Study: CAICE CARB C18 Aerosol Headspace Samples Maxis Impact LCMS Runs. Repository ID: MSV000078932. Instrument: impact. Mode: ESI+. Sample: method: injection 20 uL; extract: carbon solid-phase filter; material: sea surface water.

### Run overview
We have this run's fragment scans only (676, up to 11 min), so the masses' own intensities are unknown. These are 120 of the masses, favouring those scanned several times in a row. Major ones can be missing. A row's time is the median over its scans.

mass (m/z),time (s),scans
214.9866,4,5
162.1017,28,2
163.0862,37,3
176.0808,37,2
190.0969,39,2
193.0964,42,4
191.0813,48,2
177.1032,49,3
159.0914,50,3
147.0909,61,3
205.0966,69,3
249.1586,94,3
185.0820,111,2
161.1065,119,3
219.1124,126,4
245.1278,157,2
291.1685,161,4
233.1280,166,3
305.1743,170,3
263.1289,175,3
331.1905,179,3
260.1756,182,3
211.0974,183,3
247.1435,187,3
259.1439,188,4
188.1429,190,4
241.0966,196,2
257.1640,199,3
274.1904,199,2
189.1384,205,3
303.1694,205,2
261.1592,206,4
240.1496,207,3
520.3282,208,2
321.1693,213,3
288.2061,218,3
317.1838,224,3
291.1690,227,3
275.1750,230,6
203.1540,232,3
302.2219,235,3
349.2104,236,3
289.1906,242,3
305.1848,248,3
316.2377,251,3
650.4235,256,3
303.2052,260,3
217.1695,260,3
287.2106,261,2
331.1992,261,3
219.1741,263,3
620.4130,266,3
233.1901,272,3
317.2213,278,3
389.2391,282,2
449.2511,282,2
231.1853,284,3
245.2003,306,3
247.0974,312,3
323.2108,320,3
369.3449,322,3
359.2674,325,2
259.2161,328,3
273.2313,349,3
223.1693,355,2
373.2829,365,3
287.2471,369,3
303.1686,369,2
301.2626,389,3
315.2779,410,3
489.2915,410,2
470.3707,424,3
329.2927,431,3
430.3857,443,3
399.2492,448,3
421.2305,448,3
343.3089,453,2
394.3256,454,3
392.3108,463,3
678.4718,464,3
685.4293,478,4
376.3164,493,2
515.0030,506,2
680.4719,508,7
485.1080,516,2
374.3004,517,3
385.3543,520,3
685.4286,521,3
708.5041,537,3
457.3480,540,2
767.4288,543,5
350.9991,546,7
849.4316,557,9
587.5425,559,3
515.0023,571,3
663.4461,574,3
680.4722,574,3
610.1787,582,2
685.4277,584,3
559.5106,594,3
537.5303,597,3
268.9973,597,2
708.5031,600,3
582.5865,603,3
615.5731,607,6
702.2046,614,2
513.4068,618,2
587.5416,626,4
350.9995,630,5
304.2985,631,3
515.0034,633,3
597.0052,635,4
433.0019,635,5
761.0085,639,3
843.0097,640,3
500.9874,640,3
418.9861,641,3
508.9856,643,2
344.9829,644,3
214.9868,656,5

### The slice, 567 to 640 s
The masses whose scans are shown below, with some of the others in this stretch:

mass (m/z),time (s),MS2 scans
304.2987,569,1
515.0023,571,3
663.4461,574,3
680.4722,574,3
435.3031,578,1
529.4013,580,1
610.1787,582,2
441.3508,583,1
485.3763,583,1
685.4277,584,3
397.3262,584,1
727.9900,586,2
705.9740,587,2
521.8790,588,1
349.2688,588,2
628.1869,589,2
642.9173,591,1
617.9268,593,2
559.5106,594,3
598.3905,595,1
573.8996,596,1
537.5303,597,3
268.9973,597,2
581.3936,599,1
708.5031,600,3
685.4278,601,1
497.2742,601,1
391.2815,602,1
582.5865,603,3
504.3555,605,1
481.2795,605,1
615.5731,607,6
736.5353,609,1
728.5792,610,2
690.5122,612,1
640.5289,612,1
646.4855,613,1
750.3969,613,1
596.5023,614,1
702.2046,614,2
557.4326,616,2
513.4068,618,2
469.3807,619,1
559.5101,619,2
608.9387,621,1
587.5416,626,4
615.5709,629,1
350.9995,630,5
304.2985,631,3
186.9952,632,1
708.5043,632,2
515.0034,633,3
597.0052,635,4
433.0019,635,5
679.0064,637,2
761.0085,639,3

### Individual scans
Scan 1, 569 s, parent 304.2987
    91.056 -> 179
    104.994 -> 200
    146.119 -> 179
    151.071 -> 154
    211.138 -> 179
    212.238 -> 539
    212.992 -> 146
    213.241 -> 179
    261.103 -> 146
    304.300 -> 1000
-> Composition C21H38N+; not identified further. Some main peaks are unassigned, so the spectrum may be mixed.

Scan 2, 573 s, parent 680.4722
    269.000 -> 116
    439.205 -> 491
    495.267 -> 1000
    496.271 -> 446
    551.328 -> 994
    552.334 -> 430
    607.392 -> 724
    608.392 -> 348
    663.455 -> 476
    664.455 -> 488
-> Composition C42H67NO4P+; not identified further. Class: Organic phosphoric acids and derivatives.
Fragment ions: 439.205 C26H32O4P+; 495.267 C30H40O4P+; 551.328 C34H48O4P+; 607.392 C38H56O4P+; 608.392 C37H55NO4P+; 663.455 C42H64O4P+; 664.455 C41H63NO4P+

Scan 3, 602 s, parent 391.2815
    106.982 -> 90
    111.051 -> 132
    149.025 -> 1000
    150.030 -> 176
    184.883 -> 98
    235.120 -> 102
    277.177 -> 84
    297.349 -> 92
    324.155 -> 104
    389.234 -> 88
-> Tentative composition C24H39O4+. Class: Benzene and substituted derivatives.
Fragment ions: 149.025 C8H5O3+; 277.177 C17H25O3+

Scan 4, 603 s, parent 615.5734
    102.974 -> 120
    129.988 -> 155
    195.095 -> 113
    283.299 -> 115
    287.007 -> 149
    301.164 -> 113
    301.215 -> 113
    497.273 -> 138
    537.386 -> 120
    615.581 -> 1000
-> Tentative composition C38H76N2NaO2+. This ion alone may not settle the call.

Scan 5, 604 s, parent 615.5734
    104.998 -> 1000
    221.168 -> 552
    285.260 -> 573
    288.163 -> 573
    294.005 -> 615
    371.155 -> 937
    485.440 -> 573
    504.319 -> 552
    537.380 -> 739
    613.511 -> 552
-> Tentative composition C38H76N2NaO2+. This ion alone may not settle the call.

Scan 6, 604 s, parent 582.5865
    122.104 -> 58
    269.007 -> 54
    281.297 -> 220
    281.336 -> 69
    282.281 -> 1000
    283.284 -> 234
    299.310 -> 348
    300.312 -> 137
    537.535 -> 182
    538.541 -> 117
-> Tentatively N-[2-(hexadecanoylamino)ethyl]octadecanamide, CCCCCCCCCCCCCCCCCC(=O)NCCNC(=O)CCCCCCCCCCCCCCC or a related isomer (C36H72N2O2, [M+NH4]+).
Fragment ions: 281.297 C18H37N2+; 282.281 C18H36NO+; 537.535 C34H69N2O2+

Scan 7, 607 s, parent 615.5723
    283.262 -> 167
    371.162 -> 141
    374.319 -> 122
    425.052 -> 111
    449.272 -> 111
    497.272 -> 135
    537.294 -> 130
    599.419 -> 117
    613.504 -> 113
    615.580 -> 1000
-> Composition C38H76N2NaO2+; not identified further. This ion alone may not settle the call.

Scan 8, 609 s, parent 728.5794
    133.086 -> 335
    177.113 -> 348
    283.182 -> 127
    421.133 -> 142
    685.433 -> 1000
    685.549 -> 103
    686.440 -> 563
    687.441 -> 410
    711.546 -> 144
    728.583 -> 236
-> No confident formula. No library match.

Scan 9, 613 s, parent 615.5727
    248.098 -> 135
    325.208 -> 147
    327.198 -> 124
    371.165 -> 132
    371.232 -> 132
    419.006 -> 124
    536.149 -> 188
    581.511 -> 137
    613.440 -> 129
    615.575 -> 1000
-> Tentative composition C38H76N2NaO2+. This ion alone may not settle the call. Some main peaks are unassigned, so the spectrum may be mixed.

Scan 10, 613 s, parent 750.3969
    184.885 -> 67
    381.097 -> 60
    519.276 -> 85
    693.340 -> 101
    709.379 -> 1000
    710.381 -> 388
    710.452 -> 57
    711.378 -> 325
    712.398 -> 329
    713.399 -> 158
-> Formula candidates: C46H56NO8+, score 0.12. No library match.

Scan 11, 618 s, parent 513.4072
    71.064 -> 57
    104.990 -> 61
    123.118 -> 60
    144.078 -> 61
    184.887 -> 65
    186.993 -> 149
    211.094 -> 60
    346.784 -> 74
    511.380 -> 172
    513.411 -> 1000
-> Small ions: 123.118 C9H15+. No confident formula. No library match.

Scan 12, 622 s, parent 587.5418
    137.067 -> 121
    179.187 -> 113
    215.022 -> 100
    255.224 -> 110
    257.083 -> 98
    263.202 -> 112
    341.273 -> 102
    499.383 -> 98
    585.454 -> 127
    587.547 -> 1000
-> Composition C36H72N2NaO2+; not identified further. This ion alone may not settle the call.

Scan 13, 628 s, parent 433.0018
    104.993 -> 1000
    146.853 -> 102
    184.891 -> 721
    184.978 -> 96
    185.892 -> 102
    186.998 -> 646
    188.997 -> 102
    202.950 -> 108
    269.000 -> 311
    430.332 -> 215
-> Reads as salt cluster ion (C10H15O10Na6+). This scan alone may not settle the call.

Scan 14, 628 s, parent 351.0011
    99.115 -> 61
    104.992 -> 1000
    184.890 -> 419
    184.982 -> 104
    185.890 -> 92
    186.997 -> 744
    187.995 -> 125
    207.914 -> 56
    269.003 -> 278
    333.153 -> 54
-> Reads as salt cluster ion (C8H12O8Na5+). This scan alone may not settle the call.

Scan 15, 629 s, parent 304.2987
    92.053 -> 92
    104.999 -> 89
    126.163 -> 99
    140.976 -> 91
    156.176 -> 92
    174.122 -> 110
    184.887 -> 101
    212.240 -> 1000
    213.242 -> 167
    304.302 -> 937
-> Tentative composition C21H38N+. Class: Benzene and substituted derivatives.
Fragment ions: 156.176 C10H22N+; 212.240 C14H30N+; 304.302 precursor

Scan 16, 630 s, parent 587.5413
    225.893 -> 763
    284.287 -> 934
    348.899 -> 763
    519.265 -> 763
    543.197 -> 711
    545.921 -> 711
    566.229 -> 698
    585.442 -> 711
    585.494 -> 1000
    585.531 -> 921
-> Tentative composition C36H72N2NaO2+. This ion alone may not settle the call.

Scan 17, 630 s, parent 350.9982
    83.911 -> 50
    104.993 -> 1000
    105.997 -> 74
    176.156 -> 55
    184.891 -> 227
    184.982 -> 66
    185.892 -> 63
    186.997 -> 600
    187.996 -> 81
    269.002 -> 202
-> Reads as salt cluster ion (C8H12O8Na5+). This scan alone may not settle the call.

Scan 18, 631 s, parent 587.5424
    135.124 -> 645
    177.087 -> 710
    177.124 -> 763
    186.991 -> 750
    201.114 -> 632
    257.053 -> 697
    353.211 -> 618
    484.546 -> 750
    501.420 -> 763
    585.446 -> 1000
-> Tentative composition C36H72N2NaO2+. This ion alone may not settle the call.

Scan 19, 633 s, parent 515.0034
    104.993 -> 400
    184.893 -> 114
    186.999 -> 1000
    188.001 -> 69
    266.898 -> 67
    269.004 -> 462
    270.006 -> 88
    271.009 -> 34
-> Formula candidates: C18H15N2O12S2+, score 0.10. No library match.

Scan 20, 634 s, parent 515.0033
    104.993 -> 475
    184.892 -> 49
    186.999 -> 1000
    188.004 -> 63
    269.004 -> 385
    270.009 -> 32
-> Reads as salt cluster ion (C12H18O12Na7+).

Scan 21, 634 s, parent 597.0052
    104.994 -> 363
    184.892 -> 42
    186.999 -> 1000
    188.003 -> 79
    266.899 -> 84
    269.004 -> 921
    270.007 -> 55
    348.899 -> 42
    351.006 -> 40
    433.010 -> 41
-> Reads as salt cluster ion (C14H21O14Na8+). This scan alone may not settle the call.

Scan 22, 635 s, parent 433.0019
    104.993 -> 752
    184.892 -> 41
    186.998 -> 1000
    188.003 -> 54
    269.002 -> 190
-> Reads as salt cluster ion (C10H15O10Na6+).

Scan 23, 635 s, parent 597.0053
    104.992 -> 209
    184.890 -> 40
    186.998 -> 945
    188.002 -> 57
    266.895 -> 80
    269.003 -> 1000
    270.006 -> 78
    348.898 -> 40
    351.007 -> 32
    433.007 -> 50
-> Reads as salt cluster ion (C14H21O14Na8+). This scan alone may not settle the call.

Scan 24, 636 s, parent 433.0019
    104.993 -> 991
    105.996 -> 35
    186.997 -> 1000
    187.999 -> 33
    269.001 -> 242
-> Reads as salt cluster ion (C10H15O10Na6+).

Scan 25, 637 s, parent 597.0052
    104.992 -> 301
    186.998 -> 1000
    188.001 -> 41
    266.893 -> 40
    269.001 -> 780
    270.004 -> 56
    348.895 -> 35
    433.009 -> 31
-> Reads as salt cluster ion (C14H21O14Na8+). This scan alone may not settle the call.

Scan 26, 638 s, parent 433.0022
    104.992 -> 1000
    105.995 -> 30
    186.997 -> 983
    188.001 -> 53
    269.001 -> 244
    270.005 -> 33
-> Reads as salt cluster ion (C10H15O10Na6+).

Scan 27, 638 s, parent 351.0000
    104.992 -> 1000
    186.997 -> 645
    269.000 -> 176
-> Reads as salt cluster ion (C8H12O8Na5+).

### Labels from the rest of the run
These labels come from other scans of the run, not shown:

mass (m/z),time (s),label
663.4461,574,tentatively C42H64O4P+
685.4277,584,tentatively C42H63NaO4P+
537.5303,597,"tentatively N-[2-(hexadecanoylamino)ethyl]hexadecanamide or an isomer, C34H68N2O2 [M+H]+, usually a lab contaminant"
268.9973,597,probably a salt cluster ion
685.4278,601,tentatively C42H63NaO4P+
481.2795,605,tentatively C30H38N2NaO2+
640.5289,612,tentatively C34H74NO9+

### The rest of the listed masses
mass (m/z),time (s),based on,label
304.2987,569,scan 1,probably C21H38N+ (the spectrum may be mixed)
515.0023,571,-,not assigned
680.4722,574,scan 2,C42H67NO4P+
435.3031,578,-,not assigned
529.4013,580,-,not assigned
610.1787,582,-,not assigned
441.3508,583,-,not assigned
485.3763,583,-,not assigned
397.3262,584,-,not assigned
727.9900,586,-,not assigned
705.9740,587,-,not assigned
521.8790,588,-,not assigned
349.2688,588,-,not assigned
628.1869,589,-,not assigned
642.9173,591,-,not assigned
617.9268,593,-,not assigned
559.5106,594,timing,"probably [M+Na]+ of the molecule that gives 537.5303 (tentatively N-[2-(hexadecanoylamino)ethyl]hexadecanamide or an isomer), usually a lab contaminant"
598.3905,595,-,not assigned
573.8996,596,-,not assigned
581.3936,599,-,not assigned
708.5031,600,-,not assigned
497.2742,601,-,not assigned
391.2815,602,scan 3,tentatively C24H39O4+
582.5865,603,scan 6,"tentatively N-[2-(hexadecanoylamino)ethyl]octadecanamide or an isomer, C36H72N2O2 [M+NH4]+, usually a lab contaminant"
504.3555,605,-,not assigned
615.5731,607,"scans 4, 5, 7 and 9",tentatively C38H76N2NaO2+
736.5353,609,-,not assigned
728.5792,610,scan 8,not assigned
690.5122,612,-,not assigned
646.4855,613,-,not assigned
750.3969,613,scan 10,not assigned
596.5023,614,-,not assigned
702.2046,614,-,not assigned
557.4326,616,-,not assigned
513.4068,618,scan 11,not assigned
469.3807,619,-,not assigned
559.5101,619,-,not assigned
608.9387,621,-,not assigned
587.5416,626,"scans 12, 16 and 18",probably C36H72N2NaO2+
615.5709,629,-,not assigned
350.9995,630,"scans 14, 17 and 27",probably a salt cluster ion
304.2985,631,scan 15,tentatively C21H38N+
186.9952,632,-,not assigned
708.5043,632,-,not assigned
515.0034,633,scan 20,probably a salt cluster ion
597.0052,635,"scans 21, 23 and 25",probably a salt cluster ion
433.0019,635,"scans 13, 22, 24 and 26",probably a salt cluster ion
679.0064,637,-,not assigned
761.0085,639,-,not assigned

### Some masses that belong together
- At 597 s, 2 masses probably come from one molecule, tentatively N-[2-(hexadecanoylamino)ethyl]hexadecanamide or an isomer (C34H68N2O2), usually a lab contaminant: 537.5303 [M+H]+ and 559.5106 [M+Na]+.